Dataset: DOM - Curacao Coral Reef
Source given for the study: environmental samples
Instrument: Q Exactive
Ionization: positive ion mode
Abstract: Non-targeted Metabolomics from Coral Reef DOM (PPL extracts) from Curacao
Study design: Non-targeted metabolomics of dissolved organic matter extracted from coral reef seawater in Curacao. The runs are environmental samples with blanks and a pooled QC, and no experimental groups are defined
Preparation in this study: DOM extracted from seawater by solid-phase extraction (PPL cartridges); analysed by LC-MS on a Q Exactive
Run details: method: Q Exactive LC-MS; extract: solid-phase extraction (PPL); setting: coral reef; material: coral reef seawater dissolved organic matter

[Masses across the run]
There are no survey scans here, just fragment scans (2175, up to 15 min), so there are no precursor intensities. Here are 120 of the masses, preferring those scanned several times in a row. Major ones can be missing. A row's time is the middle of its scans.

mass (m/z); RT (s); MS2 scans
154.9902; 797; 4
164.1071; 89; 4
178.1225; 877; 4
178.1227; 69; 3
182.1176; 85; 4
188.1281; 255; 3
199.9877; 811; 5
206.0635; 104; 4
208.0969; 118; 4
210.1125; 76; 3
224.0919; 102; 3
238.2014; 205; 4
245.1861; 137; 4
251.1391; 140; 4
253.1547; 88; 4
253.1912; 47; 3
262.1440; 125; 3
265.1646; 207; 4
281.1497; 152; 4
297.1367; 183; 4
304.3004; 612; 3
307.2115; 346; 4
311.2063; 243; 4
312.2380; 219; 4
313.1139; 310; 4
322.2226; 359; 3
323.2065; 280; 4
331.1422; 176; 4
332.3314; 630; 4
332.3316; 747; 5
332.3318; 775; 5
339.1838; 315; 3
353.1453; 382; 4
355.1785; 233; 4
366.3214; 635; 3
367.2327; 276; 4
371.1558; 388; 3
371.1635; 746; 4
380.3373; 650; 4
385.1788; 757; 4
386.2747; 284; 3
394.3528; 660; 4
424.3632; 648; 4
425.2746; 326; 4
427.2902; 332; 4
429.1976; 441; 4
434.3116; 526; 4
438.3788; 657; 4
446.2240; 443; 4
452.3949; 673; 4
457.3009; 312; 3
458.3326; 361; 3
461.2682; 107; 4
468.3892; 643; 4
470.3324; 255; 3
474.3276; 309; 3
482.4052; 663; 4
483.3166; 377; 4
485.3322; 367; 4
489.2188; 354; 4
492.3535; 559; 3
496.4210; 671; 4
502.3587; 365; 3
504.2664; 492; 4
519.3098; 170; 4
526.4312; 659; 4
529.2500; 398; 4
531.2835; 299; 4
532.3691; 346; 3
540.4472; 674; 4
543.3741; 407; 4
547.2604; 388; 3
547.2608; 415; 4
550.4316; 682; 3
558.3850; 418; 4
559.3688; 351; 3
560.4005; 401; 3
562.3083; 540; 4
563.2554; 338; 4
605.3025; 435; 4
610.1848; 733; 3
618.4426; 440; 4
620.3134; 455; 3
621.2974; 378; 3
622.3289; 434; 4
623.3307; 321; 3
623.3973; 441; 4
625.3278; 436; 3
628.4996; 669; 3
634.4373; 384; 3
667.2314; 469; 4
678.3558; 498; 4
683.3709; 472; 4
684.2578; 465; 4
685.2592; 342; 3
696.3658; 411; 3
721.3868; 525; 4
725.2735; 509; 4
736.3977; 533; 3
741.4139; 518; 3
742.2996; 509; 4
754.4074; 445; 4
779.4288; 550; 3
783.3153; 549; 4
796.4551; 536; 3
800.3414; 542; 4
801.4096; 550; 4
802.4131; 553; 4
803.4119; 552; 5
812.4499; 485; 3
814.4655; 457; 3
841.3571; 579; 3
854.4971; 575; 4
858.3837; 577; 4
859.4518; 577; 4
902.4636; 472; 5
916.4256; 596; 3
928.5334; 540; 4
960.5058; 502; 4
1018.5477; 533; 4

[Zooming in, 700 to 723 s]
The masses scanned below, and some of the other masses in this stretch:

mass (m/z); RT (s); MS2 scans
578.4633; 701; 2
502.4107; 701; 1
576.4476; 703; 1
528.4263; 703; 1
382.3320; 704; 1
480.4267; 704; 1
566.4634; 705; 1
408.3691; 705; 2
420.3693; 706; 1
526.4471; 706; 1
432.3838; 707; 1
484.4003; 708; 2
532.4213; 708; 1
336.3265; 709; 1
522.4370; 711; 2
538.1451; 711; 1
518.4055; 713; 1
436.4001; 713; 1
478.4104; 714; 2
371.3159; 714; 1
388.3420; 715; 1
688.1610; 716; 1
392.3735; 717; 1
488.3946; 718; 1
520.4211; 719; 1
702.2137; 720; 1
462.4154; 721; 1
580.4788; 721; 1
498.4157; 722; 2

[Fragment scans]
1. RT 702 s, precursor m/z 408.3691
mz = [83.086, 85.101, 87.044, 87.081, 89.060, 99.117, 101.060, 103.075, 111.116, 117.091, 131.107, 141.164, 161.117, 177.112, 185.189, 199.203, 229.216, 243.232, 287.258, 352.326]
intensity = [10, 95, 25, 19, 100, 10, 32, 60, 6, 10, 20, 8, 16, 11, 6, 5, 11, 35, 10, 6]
By mass alone: 161.117 C8H17O3+, 141.164 C10H21+, 131.107 C7H15O2+, 117.091 C6H13O2+, 111.116 C8H15+, 103.075 C5H11O2+, 101.060 C5H9O2+, 99.117 C7H15+, 89.060 C4H9O2+, 87.081 C5H11O+, 87.044 C4H7O2+, 85.101 C6H13+, 83.086 C6H11+. Commonly read as 89.060 (polyethylene glycol unit), though other structures fit.

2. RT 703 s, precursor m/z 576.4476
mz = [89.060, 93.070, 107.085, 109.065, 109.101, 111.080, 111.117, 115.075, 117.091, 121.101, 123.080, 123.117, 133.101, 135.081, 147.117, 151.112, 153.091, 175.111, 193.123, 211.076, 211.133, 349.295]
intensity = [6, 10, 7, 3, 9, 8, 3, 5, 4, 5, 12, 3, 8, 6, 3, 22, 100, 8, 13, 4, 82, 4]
Tentative composition C29H63NNaO8+. This ion alone may not settle the call.
Assigned peaks: 211.133 C12H19O3+; 193.123 C12H17O2+; 175.111 C12H15O+; 153.091 C9H13O2+; 151.112 C10H15O+; 135.081 C9H11O+; 133.101 C10H13+; 123.080 C8H11O+; 121.101 C9H13+; 117.091 C6H13O2+; 115.075 C6H11O2+; 111.080 C7H11O+; 109.101 C8H13+; 107.085 C8H11+; 93.070 C7H9+

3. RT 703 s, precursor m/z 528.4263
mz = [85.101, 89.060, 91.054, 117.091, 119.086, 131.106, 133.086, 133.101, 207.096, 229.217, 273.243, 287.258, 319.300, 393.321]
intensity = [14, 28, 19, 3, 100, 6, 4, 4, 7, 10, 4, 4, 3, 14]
Tentative composition C30H58NO6+.
Assigned peaks: 393.321 C21H45O6+; 273.243 C16H33O3+; 229.217 C14H29O2+; 131.106 C7H15O2+; 119.086 C9H11+; 91.054 C7H7+; 85.101 C6H13+

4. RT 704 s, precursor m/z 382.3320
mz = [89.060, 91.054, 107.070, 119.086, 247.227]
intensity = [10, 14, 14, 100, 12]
Tentative composition C23H44NO3+.
Assigned peaks: 247.227 C14H31O3+; 119.086 C9H11+; 107.070 C4H11O3+; 91.054 C7H7+

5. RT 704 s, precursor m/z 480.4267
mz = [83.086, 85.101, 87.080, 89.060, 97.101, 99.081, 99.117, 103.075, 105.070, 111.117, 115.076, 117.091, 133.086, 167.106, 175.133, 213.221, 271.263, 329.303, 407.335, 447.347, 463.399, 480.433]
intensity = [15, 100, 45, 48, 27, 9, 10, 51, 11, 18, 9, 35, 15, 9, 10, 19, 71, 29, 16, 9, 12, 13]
Ion C26H58NO6+, likely [M+NH4]+ of C26H54O6; structure open. Class: Organooxygen compounds.
Assigned peaks: 463.399 C26H55O6+; 213.221 C14H29O+; 175.133 C9H19O3+; 167.106 C10H15O2+; 117.091 C6H13O2+; 115.076 C6H11O2+; 111.117 C8H15+; 105.070 C8H9+; 103.075 C5H11O2+; 99.117 C7H15+; 99.081 C6H11O+; 97.101 C7H13+; 87.080 C5H11O+; 85.101 C6H13+; 83.086 C6H11+
Ranked candidates for C26H54O6 [M+NH4]+: CCCCCCCCCCCCOCCOCC(C)OCC(C)OCC(C)OCC(C)O (in silico) 0.10; something else 0.90

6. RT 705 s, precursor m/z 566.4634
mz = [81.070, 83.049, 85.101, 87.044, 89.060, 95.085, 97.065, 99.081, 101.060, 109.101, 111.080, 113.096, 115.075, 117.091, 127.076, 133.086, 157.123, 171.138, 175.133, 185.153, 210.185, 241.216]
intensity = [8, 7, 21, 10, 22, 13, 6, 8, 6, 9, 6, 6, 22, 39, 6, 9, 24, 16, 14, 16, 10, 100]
Ion C30H64NO8+, likely [M+NH4]+ of C30H60O8; structure open. A better scan would help confirm this.
Assigned peaks: 241.216 C15H29O2+; 210.185 C13H24NO+; 185.153 C11H21O2+; 175.133 C9H19O3+; 171.138 C10H19O2+; 157.123 C9H17O2+; 127.076 C7H11O2+; 117.091 C6H13O2+; 115.075 C6H11O2+; 113.096 C7H13O+; 111.080 C7H11O+; 109.101 C8H13+; 101.060 C5H9O2+; 99.081 C6H11O+; 97.065 C6H9O+; 95.085 C7H11+; 87.044 C4H7O2+; 85.101 C6H13+; 83.049 C5H7O+; 81.070 C6H9+

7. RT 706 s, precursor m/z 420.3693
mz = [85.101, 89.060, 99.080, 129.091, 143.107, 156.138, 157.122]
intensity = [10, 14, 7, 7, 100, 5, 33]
Tentative composition C23H50NO5+. A better scan would help confirm this.
Assigned peaks: 157.122 C9H17O2+; 156.138 C9H18NO+; 143.107 C8H15O2+; 129.091 C7H13O2+; 99.080 C6H11O+; 85.101 C6H13+

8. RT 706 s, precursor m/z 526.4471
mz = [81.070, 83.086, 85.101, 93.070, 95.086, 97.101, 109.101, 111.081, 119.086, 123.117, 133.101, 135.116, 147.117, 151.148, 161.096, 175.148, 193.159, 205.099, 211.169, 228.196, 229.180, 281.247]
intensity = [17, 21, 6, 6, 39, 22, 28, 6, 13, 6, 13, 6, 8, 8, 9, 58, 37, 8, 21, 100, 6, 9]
Precursor ion composition C31H60NO5+; no structure assigned.
Assigned peaks: 281.247 C18H33O2+; 229.180 C13H25O3+; 228.196 C13H26NO2+; 211.169 C13H23O2+; 193.159 C13H21O+; 175.148 C13H19+; 161.096 C11H13O+; 151.148 C11H19+; 147.117 C11H15+; 135.116 C10H15+; 133.101 C10H13+; 123.117 C9H15+; 119.086 C9H11+; 111.081 C7H11O+; 109.101 C8H13+; 97.101 C7H13+; 95.086 C7H11+; 93.070 C7H9+; 85.101 C6H13+; 83.086 C6H11+; 81.070 C6H9+

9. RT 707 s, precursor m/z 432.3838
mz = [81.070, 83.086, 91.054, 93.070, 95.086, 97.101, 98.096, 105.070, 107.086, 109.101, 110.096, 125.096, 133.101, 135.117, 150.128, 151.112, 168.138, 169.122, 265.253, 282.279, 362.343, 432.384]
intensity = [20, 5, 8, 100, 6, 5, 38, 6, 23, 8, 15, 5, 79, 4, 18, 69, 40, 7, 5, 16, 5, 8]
Ion C28H50NO2+, likely [M+H]+ of C28H49NO2; structure open.
Assigned peaks: 432.384 C28H50NO2+ (precursor); 362.343 C24H44NO+; 282.279 C18H36NO+; 265.253 C18H33O+; 169.122 C10H17O2+; 168.138 C10H18NO+; 151.112 C10H15O+; 150.128 C10H16N+; 135.117 C10H15+; 133.101 C10H13+; 125.096 C8H13O+; 110.096 C7H12N+; 109.101 C8H13+; 107.086 C8H11+; 105.070 C8H9+; 98.096 C6H12N+; 97.101 C7H13+; 95.086 C7H11+; 93.070 C7H9+; 91.054 C7H7+; 83.086 C6H11+; 81.070 C6H9+

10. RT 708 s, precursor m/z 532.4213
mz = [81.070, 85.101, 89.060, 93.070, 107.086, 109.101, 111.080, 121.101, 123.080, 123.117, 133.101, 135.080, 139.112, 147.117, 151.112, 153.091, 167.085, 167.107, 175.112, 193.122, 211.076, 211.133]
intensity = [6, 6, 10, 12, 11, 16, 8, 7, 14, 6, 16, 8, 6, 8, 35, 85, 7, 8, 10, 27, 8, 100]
Ion C29H58NO7+, likely [M+NH4]+ of C29H54O7; structure open.
Assigned peaks: 211.133 C12H19O3+; 193.122 C12H17O2+; 175.112 C12H15O+; 167.107 C10H15O2+; 167.085 C13H11+; 153.091 C9H13O2+; 151.112 C10H15O+; 147.117 C11H15+; 139.112 C9H15O+; 135.080 C9H11O+; 133.101 C10H13+; 123.117 C9H15+; 123.080 C8H11O+; 121.101 C9H13+; 111.080 C7H11O+; 109.101 C8H13+; 107.086 C8H11+; 93.070 C7H9+; 85.101 C6H13+; 81.070 C6H9+

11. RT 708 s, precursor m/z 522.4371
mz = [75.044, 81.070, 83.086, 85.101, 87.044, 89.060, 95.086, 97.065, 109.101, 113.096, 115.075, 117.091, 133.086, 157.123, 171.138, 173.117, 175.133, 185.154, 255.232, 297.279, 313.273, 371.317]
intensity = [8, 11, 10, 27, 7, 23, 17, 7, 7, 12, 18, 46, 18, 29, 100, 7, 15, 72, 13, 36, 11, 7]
Ion C28H60NO7+, likely [M+NH4]+ of C28H56O7; structure open. A better scan would help confirm this.
Assigned peaks: 255.232 C16H31O2+; 185.154 C11H21O2+; 175.133 C9H19O3+; 173.117 C9H17O3+; 171.138 C10H19O2+; 157.123 C9H17O2+; 117.091 C6H13O2+; 115.075 C6H11O2+; 113.096 C7H13O+; 109.101 C8H13+; 97.065 C6H9O+; 95.086 C7H11+; 87.044 C4H7O2+; 85.101 C6H13+; 83.086 C6H11+; 81.070 C6H9+; 75.044 C3H7O2+

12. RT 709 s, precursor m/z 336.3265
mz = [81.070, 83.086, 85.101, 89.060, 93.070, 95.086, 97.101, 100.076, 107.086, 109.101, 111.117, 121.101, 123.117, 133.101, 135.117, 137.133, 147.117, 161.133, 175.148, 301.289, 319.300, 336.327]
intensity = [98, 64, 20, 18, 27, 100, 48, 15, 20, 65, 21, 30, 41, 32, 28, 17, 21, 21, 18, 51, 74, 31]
Ion C22H42NO+, likely [M+H]+ of C22H41NO; structure open.
Assigned peaks: 336.327 C22H42NO+ (precursor); 319.300 C22H39O+; 301.289 C22H37+; 175.148 C13H19+; 161.133 C12H17+; 147.117 C11H15+; 137.133 C10H17+; 135.117 C10H15+; 133.101 C10H13+; 123.117 C9H15+; 121.101 C9H13+; 111.117 C8H15+; 109.101 C8H13+; 107.086 C8H11+; 100.076 C5H10NO+; 97.101 C7H13+; 95.086 C7H11+; 93.070 C7H9+; 85.101 C6H13+; 83.086 C6H11+; 81.070 C6H9+

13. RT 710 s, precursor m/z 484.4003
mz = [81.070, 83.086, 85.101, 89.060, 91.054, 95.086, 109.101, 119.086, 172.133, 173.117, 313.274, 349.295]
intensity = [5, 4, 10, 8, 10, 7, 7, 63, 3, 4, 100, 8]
Composition C28H54NO5+; not identified further. Class: Benzene and substituted derivatives.
Assigned peaks: 349.295 C19H41O5+; 313.274 C19H37O3+; 119.086 C9H11+; 109.101 C8H13+; 95.086 C7H11+; 91.054 C7H7+; 85.101 C6H13+; 81.070 C6H9+

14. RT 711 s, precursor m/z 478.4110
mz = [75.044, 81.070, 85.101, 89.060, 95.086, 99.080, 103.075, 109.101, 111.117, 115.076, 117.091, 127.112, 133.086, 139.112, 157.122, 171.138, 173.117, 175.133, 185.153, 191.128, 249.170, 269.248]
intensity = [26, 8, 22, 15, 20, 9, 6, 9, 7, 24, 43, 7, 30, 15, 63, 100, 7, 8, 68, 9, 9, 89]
Tentative composition C26H56NO6+. A better scan would help confirm this.
Assigned peaks: 249.170 C12H25O5+; 191.128 C9H19O4+; 185.153 C11H21O2+; 175.133 C9H19O3+; 173.117 C9H17O3+; 171.138 C10H19O2+; 157.122 C9H17O2+; 139.112 C9H15O+; 127.112 C8H15O+; 117.091 C6H13O2+; 115.076 C6H11O2+; 111.117 C8H15+; 109.101 C8H13+; 103.075 C5H11O2+; 99.080 C6H11O+; 95.086 C7H11+; 85.101 C6H13+; 81.070 C6H9+; 75.044 C3H7O2+
Ranked candidates for C26H52O6 [M+NH4]+: 2-[2-[2-(2-hydroxyethoxy)ethoxy]ethoxy]ethyl octadecanoate, CCCCCCCCCCCCCCCCCC(=O)OCCOCCOCCOCCO 0.27; something else 0.73

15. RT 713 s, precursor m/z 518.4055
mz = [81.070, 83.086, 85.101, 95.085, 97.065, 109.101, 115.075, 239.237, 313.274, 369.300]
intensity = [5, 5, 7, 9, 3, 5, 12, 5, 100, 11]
Tentative composition C28H56NO7+.
Assigned peaks: 369.300 C22H41O4+; 313.274 C19H37O3+; 239.237 C16H31O+; 115.075 C6H11O2+; 109.101 C8H13+; 95.085 C7H11+; 85.101 C6H13+; 83.086 C6H11+; 81.070 C6H9+

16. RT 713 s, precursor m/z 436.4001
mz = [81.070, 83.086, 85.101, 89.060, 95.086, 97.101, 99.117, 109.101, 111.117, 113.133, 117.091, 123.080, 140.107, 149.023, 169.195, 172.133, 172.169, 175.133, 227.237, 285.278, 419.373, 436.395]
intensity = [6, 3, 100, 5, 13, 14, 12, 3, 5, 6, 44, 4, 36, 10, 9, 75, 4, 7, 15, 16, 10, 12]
Composition C24H54NO5+; not identified further. Class: Organooxygen compounds.
Assigned peaks: 436.395 C24H54NO5+ (precursor); 419.373 C24H51O5+; 227.237 C15H31O+; 175.133 C9H19O3+; 172.133 C9H18NO2+; 169.195 C12H25+; 117.091 C6H13O2+; 113.133 C8H17+; 111.117 C8H15+; 99.117 C7H15+; 97.101 C7H13+; 95.086 C7H11+; 85.101 C6H13+; 81.070 C6H9+

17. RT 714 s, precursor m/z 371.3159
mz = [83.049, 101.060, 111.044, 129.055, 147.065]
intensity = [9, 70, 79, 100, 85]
Level 2: Di(2-ethylhexyl) adipate | C22H42O4 | [M+H]+ | CCCCC(CC)COC(=O)CCCCC(=O)OCC(CC)CCCC.
Assigned peaks: 147.065 C6H11O4+; 129.055 C6H9O3+; 111.044 C6H7O2+; 101.060 C5H9O2+; 83.049 C5H7O+

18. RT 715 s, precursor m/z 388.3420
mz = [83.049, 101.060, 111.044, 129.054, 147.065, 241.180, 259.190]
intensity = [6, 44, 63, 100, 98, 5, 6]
Appears at about the same time as scan 17, and together they fit one molecule, C22H42O4, as [M+H]+ there and [M+NH4]+ here. The ion is then C22H46NO4+.
Assigned peaks: 259.190 C14H27O4+; 147.065 C6H11O4+; 129.054 C6H9O3+; 111.044 C6H7O2+; 101.060 C5H9O2+; 83.049 C5H7O+

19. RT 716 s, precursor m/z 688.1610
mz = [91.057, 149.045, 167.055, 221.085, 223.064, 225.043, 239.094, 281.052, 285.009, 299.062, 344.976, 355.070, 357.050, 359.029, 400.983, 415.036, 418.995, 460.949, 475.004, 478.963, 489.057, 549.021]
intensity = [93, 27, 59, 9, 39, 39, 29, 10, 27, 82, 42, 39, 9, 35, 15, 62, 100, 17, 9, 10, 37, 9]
Reads as siloxane background ion.

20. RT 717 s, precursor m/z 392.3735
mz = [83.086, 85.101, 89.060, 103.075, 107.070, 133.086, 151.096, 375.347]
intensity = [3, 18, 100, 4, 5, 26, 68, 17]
[M+NH4]+ of C22H46O4; probably 2-[2-(2-hexadecoxyethoxy)ethoxy]ethanol, CCCCCCCCCCCCCCCCOCCOCCOCCO or a near isomer. Class: Organooxygen compounds.
Assigned peaks: 375.347 C22H47O4+; 151.096 C6H15O4+; 107.070 C4H11O3+; 85.101 C6H13+

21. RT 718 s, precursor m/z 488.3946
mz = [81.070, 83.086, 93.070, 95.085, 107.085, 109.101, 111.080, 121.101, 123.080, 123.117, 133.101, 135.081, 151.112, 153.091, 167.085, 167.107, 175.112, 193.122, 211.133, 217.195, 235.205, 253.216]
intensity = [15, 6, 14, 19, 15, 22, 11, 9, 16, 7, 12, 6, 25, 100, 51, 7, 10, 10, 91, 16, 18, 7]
Composition C27H54NO6+; not identified further.
Assigned peaks: 253.216 C16H29O2+; 235.205 C16H27O+; 217.195 C16H25+; 211.133 C12H19O3+; 193.122 C12H17O2+; 175.112 C12H15O+; 167.107 C10H15O2+; 167.085 C13H11+; 153.091 C9H13O2+; 151.112 C10H15O+; 135.081 C9H11O+; 133.101 C10H13+; 123.117 C9H15+; 123.080 C8H11O+; 121.101 C9H13+; 111.080 C7H11O+; 109.101 C8H13+; 107.085 C8H11+; 95.085 C7H11+; 93.070 C7H9+; 83.086 C6H11+; 81.070 C6H9+

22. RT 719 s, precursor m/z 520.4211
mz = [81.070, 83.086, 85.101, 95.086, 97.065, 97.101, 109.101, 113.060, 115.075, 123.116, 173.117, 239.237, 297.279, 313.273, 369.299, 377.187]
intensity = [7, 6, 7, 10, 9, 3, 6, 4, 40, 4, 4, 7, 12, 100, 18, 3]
Tentative composition C28H58NO7+.
Assigned peaks: 313.273 C19H37O3+; 297.279 C19H37O2+; 239.237 C16H31O+; 115.075 C6H11O2+; 109.101 C8H13+; 97.065 C6H9O+; 95.086 C7H11+; 85.101 C6H13+; 83.086 C6H11+; 81.070 C6H9+

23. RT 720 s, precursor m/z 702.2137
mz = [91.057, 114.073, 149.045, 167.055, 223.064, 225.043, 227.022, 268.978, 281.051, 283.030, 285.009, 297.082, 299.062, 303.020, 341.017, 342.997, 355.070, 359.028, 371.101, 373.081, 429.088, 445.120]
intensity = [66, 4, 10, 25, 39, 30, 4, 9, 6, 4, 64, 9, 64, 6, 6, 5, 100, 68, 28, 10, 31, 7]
Reads as siloxane background ion.

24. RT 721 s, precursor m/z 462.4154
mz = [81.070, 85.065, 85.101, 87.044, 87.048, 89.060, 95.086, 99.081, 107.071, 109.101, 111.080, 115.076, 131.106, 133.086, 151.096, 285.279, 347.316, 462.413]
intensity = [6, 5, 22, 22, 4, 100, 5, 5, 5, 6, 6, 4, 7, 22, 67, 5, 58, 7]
Tentative composition C26H56NO5+.
Assigned peaks: 462.413 C26H56NO5+ (precursor); 347.316 C20H43O4+; 285.279 C18H37O2+; 151.096 C6H15O4+; 131.106 C7H15O2+; 115.076 C6H11O2+; 111.080 C7H11O+; 109.101 C8H13+; 107.071 C4H11O3+; 99.081 C6H11O+; 95.086 C7H11+; 87.044 C4H7O2+; 85.101 C6H13+; 85.065 C5H9O+; 81.070 C6H9+
Ranked candidates for C26H52O5 [M+NH4]+: 2-[2-[2-(2-octadec-9-enoxyethoxy)ethoxy]ethoxy]ethanol, CCCCCCCCC=CCCCCCCCCOCCOCCOCCOCCO 0.38; something else 0.62

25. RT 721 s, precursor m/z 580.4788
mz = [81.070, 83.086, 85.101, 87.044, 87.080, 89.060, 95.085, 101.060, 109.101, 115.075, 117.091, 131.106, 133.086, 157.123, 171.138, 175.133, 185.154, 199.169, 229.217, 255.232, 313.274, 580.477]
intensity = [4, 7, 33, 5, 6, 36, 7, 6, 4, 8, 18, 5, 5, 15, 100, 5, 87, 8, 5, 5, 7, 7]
Tentatively CCCCCCCCCCOCCOCCOCCOCCOCCOCCOC(=O)CCCCCCCC or a related isomer (C31H62O8, [M+NH4]+).
Assigned peaks: 580.477 C31H66NO8+ (precursor); 313.274 C19H37O3+; 255.232 C16H31O2+; 199.169 C12H23O2+; 185.154 C11H21O2+; 175.133 C9H19O3+; 171.138 C10H19O2+; 157.123 C9H17O2+; 131.106 C7H15O2+; 117.091 C6H13O2+; 115.075 C6H11O2+; 109.101 C8H13+; 101.060 C5H9O2+; 95.085 C7H11+; 87.080 C5H11O+; 87.044 C4H7O2+; 85.101 C6H13+; 83.086 C6H11+; 81.070 C6H9+
Ranked candidates for C31H62O8 [M+NH4]+: CCCCCCCCCCOCCOCCOCCOCCOCCOCCOC(=O)CCCCCCCC 0.11; something else 0.89

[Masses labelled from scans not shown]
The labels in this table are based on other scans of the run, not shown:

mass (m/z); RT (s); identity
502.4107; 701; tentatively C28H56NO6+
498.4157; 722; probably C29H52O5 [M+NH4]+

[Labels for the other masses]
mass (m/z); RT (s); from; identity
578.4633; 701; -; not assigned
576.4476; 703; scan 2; tentatively C29H63NNaO8+
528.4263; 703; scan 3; tentatively C30H58NO6+
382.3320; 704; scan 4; tentatively C23H44NO3+
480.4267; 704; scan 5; probably C26H54O6 [M+NH4]+, in a PEG-type series, so probably a contaminant
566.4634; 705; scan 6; probably C30H60O8 [M+NH4]+, in a PEG-type series, so probably a contaminant
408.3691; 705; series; probably an ethoxylated polymer, one of a series with steps of C2H4O
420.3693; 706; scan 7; tentatively C23H50NO5+
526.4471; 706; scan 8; C31H60NO5+
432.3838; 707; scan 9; probably C28H49NO2 [M+H]+
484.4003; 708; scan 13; C28H54NO5+
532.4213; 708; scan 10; probably C29H54O7 [M+NH4]+
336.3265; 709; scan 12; probably C22H41NO [M+H]+
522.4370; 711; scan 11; probably C28H56O7 [M+NH4]+, in a PEG-type series, so probably a contaminant
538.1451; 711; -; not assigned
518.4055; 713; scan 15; tentatively C28H56NO7+
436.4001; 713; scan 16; C24H54NO5+, in a PEG-type series, so probably a contaminant
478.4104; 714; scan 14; tentatively C26H56NO6+, in a PEG-type series, so probably a contaminant
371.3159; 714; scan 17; putatively Di(2-ethylhexyl) adipate, C22H42O4 [M+H]+, usually a lab contaminant
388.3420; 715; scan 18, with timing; probably [M+NH4]+ of the molecule that gives 371.3159 (putatively Di(2-ethylhexyl) adipate), usually a lab contaminant
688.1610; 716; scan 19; probably a siloxane background ion
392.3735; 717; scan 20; likely 2-[2-(2-hexadecoxyethoxy)ethoxy]ethanol or an isomer, C22H46O4 [M+NH4]+, usually a lab contaminant
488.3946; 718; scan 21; C27H54NO6+
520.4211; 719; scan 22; tentatively C28H58NO7+
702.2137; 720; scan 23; probably a siloxane background ion
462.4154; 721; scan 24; tentatively C26H56NO5+
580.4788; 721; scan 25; tentatively CCCCCCCCCCOCCOCCOCCOCCOCCOCCOC(=O)CCCCCCCC or an isomer, C31H62O8 [M+NH4]+, usually a lab contaminant

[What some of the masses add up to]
- At 714 s, 2 masses probably come from one molecule, putatively Di(2-ethylhexyl) adipate (C22H42O4), usually a lab contaminant: 371.3159 [M+H]+ and 388.3420 [M+NH4]+.